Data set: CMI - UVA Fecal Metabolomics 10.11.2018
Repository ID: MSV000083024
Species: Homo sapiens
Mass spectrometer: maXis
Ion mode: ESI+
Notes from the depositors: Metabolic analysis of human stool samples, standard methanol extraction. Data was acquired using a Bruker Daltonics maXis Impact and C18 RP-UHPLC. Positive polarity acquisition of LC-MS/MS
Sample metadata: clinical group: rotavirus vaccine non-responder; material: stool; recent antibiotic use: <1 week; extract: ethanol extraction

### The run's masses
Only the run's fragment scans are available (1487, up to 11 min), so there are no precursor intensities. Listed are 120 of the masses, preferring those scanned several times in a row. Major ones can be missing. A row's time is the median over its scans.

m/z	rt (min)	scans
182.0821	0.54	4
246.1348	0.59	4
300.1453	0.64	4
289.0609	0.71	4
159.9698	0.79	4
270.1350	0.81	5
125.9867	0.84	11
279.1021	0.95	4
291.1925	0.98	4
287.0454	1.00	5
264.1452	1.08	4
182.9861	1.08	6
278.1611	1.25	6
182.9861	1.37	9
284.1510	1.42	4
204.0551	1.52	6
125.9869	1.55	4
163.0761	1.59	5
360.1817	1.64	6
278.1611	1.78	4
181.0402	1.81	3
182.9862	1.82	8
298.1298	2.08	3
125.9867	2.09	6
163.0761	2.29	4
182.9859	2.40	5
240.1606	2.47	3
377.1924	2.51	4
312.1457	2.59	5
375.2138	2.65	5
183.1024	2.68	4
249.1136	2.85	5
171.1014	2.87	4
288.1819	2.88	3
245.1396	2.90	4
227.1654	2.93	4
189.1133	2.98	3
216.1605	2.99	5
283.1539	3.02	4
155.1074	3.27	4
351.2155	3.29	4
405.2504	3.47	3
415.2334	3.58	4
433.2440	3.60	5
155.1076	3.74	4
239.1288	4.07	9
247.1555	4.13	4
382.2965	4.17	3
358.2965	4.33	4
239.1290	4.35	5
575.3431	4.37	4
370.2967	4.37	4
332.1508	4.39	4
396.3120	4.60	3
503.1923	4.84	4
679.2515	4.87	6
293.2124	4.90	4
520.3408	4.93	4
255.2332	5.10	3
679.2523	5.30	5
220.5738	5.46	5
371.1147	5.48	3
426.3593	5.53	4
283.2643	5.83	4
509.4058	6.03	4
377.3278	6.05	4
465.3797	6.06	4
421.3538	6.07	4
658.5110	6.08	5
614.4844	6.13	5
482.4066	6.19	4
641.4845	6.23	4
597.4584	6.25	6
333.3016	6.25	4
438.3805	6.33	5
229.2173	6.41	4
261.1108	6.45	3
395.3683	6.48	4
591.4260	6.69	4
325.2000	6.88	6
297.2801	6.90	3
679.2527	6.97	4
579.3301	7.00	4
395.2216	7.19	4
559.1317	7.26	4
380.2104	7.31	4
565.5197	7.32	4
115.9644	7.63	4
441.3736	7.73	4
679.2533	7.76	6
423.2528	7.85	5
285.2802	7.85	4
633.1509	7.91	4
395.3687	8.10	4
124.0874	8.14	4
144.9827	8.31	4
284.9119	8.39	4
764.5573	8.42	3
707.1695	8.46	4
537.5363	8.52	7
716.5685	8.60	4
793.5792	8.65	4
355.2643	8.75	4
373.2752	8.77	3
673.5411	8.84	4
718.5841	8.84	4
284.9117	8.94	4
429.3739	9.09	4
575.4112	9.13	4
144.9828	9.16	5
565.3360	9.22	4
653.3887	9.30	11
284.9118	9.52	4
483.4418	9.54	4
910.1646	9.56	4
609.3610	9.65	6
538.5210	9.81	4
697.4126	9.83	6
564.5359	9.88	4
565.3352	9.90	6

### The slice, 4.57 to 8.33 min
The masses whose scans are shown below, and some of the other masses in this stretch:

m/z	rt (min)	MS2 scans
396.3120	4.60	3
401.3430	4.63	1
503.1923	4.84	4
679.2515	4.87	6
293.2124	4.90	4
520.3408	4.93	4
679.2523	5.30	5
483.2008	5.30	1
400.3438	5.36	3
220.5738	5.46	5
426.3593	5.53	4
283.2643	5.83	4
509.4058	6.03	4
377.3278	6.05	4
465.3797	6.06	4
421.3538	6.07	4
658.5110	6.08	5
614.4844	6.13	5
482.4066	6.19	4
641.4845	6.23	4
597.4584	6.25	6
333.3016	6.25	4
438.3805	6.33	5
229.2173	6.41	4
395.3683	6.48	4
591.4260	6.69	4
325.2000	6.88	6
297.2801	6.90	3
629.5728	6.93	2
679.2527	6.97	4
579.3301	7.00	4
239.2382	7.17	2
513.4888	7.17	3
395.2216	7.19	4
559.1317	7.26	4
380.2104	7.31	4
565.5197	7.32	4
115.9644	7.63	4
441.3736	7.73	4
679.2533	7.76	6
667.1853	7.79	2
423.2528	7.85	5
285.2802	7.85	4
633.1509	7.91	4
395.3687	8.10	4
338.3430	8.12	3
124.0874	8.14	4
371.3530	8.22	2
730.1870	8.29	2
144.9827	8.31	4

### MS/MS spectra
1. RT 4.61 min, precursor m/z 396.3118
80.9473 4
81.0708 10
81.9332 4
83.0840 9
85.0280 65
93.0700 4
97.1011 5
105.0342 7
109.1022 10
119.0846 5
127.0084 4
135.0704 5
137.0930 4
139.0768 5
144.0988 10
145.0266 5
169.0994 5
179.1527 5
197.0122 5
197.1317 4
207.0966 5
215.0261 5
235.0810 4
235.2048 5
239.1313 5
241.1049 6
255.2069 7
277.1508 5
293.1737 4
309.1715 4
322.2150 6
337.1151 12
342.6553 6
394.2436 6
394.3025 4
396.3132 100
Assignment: The ion is C23H42NO4+. Class: Fatty Acyls.
Fragment ions:
- 396.3132: precursor
- 139.0768: C8H11O2+
- 109.1022: C8H13+
- 105.0342: C7H5O+
- 97.1011: C7H13+
- 93.0700: C7H9+
- 85.0280: C4H5O2+
- 81.0708: C6H9+

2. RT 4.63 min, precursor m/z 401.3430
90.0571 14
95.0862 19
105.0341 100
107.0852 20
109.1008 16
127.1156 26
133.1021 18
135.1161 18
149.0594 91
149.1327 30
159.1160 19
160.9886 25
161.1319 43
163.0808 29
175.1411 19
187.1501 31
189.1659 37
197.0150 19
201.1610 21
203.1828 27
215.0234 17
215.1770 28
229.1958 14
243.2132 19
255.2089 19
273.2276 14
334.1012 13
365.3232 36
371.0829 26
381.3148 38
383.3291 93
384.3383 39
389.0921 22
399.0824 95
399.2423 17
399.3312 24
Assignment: The ion is C27H45O2+.

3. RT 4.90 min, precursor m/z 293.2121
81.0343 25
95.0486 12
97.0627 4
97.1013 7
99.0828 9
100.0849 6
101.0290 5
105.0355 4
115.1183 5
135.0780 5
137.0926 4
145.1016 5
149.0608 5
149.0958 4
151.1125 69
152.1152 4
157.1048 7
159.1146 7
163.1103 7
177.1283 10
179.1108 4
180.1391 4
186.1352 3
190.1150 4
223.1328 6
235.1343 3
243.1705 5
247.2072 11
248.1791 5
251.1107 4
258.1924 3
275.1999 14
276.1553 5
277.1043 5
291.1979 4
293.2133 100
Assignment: The ion is C18H29O3+.
Ranked candidates for C18H28O3 [M+H]+:
- 0.14 Mueggelone, CCC=CCC1OC1C=CC1CCCCCCCC(=O)O1
- 0.04 12,13(S)-EOTrE, CCC=CCC1OC1=CC=CCCCCCCCC(=O)O
- 0.82 something else
Fragment ions:
- 293.2133: precursor
- 247.2072: C17H27O+ loss of CH2O2
- 235.1343: C14H19O3+ loss of C4H10
- 223.1328: C13H19O3+ loss of C5H10
- 177.1283: C12H17O+
- 151.1125: C10H15O+
- 149.0958: C10H13O+
- 149.0608: C9H9O2+
- 145.1016: C11H13+
- 97.1013: C7H13+
- 95.0486: C6H7O+
- 81.0343: C5H5O+

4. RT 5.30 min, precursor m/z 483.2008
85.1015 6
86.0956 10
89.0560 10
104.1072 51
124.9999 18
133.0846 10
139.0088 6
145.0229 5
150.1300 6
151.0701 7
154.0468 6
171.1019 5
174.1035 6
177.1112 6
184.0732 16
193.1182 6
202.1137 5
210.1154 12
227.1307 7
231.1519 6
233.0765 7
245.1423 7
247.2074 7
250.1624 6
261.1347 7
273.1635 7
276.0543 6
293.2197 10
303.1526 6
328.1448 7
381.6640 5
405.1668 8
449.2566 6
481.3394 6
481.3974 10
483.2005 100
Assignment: By mass alone: 104.1072 C5H14NO+, 85.1015 C6H13+. Often a marker: 104.1072 (choline); isomers are possible. Formula: undetermined. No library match.

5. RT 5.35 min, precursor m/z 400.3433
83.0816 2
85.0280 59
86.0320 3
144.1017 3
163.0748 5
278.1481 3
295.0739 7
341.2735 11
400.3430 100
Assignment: The ion is C23H46NO4+. Class: Fatty Acyls.
Fragment ions:
- 400.3430: precursor
- 144.1017: C7H14NO2+
- 85.0280: C4H5O2+

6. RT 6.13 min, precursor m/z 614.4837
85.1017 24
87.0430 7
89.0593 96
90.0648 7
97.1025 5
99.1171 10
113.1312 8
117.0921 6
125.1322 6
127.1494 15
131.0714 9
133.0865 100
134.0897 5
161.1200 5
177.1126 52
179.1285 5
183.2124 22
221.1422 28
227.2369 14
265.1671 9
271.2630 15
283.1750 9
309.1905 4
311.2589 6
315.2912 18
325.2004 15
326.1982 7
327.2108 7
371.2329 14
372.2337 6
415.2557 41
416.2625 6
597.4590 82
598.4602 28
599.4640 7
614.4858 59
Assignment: The ion is C31H68NO10+.
Fragment ions:
- 614.4858: precursor
- 597.4590: C31H65O10+ loss of NH3
- 415.2557: C18H39O10+
- 326.1982: C17H28NO5+
- 315.2912: C19H39O3+
- 311.2589: C19H35O3+
- 309.1905: C14H29O7+
- 283.1750: C12H27O7+
- 271.2630: C17H35O2+
- 227.2369: C15H31O+
- 221.1422: C13H19NO2+•
- 183.2124: C13H27+
- 179.1285: C8H19O4+
- 177.1126: C8H17O4+
- 133.0865: C6H13O3+
- 131.0714: C6H11O3+
- 127.1494: C9H19+
- 125.1322: C9H17+
- 117.0921: C6H13O2+
- 99.1171: C7H15+
- 97.1025: C7H13+
- 89.0593: C4H9O2+
- 85.1017: C6H13+

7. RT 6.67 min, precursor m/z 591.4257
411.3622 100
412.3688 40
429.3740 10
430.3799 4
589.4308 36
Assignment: C35H59O7+; most likely C35H58O7 as [M+H]+. No structure assigned.
Ranked candidates for C35H58O7 [M+H]+:
- 0.47 CCC(CCC(C)C1CCC2C3C(=O)C=C4CC(OC5OC(CO)C(O)C(O)C5O)CCC4(C)C3CCC12C)C(C)C
- 0.53 something else
Fragment ions:
- 429.3740: C29H49O2+
- 411.3622: C29H47O+

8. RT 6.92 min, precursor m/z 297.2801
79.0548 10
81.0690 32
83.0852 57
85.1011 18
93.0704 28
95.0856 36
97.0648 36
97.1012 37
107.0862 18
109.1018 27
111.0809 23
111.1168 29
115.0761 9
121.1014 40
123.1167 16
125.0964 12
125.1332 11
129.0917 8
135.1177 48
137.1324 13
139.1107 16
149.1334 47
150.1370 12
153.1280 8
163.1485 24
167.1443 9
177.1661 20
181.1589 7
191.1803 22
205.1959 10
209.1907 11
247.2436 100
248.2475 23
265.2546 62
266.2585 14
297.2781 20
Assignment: The ion is C19H37O2+.
Fragment ions:
- 297.2781: precursor
- 265.2546: C18H33O+ loss of CH4O
- 247.2436: C18H31+
- 209.1907: C14H25O+ loss of C5H12O
- 181.1589: C12H21O+
- 167.1443: C11H19O+
- 163.1485: C12H19+
- 153.1280: C10H17O+
- 149.1334: C11H17+
- 137.1324: C10H17+
- 135.1177: C10H15+
- 129.0917: C7H13O2+
- 125.1332: C9H17+
- 125.0964: C8H13O+
- 123.1167: C9H15+
- 121.1014: C9H13+
- 115.0761: C6H11O2+
- 111.1168: C8H15+
- 111.0809: C7H11O+
- 109.1018: C8H13+
- 107.0862: C8H11+
- 97.1012: C7H13+
- 97.0648: C6H9O+
- 95.0856: C7H11+
- 93.0704: C7H9+
- 85.1011: C6H13+
- 83.0852: C6H11+
- 79.0548: C6H7+

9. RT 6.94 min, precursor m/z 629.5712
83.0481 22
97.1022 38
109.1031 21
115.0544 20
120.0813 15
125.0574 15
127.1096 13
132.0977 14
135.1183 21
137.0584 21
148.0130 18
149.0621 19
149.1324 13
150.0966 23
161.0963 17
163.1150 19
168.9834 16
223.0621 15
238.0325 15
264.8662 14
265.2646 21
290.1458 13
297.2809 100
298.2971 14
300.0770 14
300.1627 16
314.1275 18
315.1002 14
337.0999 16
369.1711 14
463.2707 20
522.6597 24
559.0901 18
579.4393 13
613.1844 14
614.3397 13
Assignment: By mass alone: 149.1324 C11H17+, 120.0813 C8H10N+, 115.0544 C9H7+, 97.1022 C7H13+. Often a marker: 120.0813 (phenylalanine immonium); isomers are possible. Formula: undetermined. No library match.

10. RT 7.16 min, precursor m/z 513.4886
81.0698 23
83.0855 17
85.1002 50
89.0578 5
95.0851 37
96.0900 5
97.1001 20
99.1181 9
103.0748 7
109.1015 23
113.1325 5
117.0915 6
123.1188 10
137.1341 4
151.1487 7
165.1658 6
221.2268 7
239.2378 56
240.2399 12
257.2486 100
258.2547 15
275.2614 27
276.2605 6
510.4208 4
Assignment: The ion is C32H65O4+.
Fragment ions:
- 257.2486: C16H33O2+
- 239.2378: C16H31O+
- 221.2268: C16H29+
- 151.1487: C11H19+
- 117.0915: C6H13O2+
- 113.1325: C8H17+
- 109.1015: C8H13+
- 103.0748: C5H11O2+
- 99.1181: C7H15+
- 95.0851: C7H11+
- 83.0855: C6H11+
- 81.0698: C6H9+

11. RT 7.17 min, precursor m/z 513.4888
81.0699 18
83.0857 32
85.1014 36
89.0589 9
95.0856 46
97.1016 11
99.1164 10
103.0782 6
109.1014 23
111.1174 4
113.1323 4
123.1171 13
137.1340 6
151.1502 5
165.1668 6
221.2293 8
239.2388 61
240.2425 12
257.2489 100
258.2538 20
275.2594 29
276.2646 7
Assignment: The ion is C32H65O4+.
Fragment ions:
- 275.2594: C16H35O3+
- 257.2489: C16H33O2+
- 239.2388: C16H31O+
- 123.1171: C9H15+
- 113.1323: C8H17+
- 111.1174: C8H15+
- 109.1014: C8H13+
- 99.1164: C7H15+
- 97.1016: C7H13+
- 95.0856: C7H11+
- 85.1014: C6H13+
- 83.0857: C6H11+
- 81.0699: C6H9+

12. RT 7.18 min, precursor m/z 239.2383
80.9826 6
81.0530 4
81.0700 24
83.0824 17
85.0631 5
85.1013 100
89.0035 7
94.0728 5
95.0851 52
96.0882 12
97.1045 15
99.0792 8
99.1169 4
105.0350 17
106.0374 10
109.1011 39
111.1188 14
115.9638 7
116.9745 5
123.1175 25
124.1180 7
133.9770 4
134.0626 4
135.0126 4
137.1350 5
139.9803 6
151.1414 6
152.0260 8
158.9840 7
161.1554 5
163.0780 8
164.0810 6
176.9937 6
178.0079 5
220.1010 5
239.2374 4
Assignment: The ion is C16H31O+. May be an in-source fragment.
Fragment ions:
- 239.2374: precursor
- 123.1175: C9H15+
- 109.1011: C8H13+
- 99.1169: C7H15+
- 95.0851: C7H11+
- 85.1013: C6H13+
- 81.0700: C6H9+

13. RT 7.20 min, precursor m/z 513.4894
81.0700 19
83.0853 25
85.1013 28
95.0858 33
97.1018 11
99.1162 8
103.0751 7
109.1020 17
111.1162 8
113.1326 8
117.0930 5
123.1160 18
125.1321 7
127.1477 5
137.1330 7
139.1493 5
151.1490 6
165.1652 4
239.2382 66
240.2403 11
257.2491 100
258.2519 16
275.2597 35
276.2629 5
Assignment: The ion is C32H65O4+. Class: Fatty Acyls.
Fragment ions:
- 275.2597: C16H35O3+
- 257.2491: C16H33O2+
- 239.2382: C16H31O+
- 165.1652: C12H21+
- 151.1490: C11H19+
- 139.1493: C10H19+
- 137.1330: C10H17+
- 127.1477: C9H19+
- 125.1321: C9H17+
- 113.1326: C8H17+
- 109.1020: C8H13+
- 103.0751: C5H11O2+
- 97.1018: C7H13+
- 95.0858: C7H11+
- 85.1013: C6H13+
- 83.0853: C6H11+
- 81.0700: C6H9+

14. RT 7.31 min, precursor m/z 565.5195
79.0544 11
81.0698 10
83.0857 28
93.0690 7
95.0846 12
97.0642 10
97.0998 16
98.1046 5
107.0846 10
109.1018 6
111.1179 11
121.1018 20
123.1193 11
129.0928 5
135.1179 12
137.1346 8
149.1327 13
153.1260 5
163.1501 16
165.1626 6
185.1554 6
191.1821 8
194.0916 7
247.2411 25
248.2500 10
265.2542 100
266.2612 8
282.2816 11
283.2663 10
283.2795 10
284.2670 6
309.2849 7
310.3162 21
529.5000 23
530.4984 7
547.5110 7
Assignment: The ion is C36H69O4+. Class: Fatty Acyls.
Fragment ions:
- 547.5110: C36H67O3+ loss of H2O
- 529.5000: C36H65O2+ loss of 2 H2O
- 265.2542: C18H33O+
- 149.1327: C11H17+
- 135.1179: C10H15+
- 121.1018: C9H13+
- 111.1179: C8H15+
- 109.1018: C8H13+
- 97.0642: C6H9O+
- 83.0857: C6H11+
- 81.0698: C6H9+
- 79.0544: C6H7+

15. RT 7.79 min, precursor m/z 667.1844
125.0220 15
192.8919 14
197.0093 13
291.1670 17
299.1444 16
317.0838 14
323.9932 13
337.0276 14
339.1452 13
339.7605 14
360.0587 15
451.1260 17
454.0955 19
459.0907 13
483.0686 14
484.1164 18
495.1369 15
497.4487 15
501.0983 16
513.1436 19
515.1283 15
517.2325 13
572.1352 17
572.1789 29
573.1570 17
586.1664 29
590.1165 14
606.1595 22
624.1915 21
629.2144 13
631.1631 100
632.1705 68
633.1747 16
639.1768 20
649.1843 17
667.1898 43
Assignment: Neutral losses: 2 H2O to 631.1631. Formula: undetermined. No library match.

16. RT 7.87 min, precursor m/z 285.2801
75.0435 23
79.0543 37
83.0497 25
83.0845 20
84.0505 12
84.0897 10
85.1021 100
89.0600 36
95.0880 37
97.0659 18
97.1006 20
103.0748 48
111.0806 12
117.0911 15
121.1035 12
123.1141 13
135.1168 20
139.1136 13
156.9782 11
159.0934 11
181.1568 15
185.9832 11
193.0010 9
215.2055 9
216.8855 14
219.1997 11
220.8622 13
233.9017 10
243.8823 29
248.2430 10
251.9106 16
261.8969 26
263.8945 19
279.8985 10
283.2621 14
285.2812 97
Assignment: The ion is C18H37O2+.
Fragment ions:
- 285.2812: precursor
- 135.1168: C10H15+
- 117.0911: C6H13O2+
- 111.0806: C7H11O+
- 103.0748: C5H11O2+
- 97.1006: C7H13+
- 97.0659: C6H9O+
- 85.1021: C6H13+
- 83.0497: C5H7O+
- 79.0543: C6H7+
- 75.0435: C3H7O2+

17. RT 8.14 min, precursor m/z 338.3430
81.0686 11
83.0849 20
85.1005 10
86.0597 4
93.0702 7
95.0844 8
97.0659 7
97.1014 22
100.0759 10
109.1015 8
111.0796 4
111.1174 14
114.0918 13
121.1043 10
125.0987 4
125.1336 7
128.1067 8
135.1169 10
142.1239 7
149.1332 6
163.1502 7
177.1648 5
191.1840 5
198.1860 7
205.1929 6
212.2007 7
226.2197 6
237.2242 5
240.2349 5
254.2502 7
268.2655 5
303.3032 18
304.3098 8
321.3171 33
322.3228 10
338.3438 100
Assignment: C22H44NO+; most likely C22H43NO as [M+H]+. No structure assigned.
Fragment ions:
- 338.3438: precursor
- 321.3171: C22H41O+ loss of NH3
- 268.2655: C17H34NO+ loss of C5H10
- 212.2007: C13H26NO+
- 198.1860: C12H24NO+
- 177.1648: C13H21+
- 149.1332: C11H17+
- 142.1239: C8H16NO+
- 135.1169: C10H15+
- 128.1067: C7H14NO+
- 125.1336: C9H17+
- 114.0918: C6H12NO+
- 111.1174: C8H15+
- 109.1015: C8H13+
- 100.0759: C5H10NO+
- 97.1014: C7H13+
- 97.0659: C6H9O+
- 93.0702: C7H9+
- 86.0597: C4H8NO+
- 85.1005: C6H13+
- 83.0849: C6H11+

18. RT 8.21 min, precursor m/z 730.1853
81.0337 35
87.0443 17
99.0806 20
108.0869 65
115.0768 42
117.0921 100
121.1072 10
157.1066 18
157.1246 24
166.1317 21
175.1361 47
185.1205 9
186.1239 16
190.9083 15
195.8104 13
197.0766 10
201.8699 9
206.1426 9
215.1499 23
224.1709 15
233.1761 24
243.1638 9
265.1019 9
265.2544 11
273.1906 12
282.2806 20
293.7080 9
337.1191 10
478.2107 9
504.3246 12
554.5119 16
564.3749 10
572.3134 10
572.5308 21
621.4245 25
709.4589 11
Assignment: Tentative composition C30H36NO20+.

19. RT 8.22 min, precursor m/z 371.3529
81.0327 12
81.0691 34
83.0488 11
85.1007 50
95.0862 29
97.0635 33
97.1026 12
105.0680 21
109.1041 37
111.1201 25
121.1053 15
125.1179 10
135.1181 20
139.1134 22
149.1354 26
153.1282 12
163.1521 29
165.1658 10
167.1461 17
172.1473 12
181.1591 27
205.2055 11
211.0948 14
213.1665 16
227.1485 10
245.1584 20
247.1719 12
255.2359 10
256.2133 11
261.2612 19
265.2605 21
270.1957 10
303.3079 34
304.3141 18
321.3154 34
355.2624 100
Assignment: Tentative composition C23H47O3+. Much of the strong signal is not assigned to this ion.

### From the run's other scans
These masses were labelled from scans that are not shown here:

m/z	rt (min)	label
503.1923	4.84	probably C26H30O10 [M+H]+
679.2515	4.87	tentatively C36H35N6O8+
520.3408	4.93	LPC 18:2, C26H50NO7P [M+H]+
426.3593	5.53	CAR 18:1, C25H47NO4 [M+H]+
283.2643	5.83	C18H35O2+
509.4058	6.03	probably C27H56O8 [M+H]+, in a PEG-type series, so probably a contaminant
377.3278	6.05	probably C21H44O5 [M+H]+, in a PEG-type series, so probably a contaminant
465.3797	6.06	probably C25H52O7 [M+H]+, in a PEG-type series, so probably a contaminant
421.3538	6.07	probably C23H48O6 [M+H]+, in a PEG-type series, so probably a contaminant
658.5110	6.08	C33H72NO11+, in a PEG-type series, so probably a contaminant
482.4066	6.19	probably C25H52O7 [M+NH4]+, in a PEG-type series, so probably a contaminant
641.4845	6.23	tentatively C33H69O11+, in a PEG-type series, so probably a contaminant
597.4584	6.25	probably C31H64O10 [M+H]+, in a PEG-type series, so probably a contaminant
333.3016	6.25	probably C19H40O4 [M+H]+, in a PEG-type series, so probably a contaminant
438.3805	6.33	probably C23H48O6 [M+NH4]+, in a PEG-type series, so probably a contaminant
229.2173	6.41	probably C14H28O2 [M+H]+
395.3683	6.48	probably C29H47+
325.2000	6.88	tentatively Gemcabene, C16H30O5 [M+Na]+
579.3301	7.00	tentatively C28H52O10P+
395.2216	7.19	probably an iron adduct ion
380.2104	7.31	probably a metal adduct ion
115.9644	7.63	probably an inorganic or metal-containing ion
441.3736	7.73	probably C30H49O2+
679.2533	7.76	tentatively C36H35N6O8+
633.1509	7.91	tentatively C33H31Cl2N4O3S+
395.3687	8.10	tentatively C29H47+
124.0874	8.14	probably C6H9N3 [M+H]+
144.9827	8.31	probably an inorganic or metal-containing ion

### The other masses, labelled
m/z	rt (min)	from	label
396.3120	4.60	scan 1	C23H42NO4+
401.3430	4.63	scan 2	probably C27H45O2+
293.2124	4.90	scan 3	C18H29O3+
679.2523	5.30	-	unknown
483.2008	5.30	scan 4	unknown
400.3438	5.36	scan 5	C23H46NO4+
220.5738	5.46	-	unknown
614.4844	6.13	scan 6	C31H68NO10+, in a PEG-type series, so probably a contaminant
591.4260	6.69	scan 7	probably C35H58O7 [M+H]+
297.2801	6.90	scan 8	C19H37O2+
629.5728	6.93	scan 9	unknown
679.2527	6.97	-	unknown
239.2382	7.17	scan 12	C16H31O+
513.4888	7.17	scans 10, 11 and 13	C32H65O4+
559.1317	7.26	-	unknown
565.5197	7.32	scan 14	C36H69O4+
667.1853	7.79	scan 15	unknown
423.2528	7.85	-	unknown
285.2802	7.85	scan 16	C18H37O2+
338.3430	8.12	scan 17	probably C22H43NO [M+H]+
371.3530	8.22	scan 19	tentatively C23H47O3+ (the spectrum may be mixed)
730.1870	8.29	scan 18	tentatively C30H36NO20+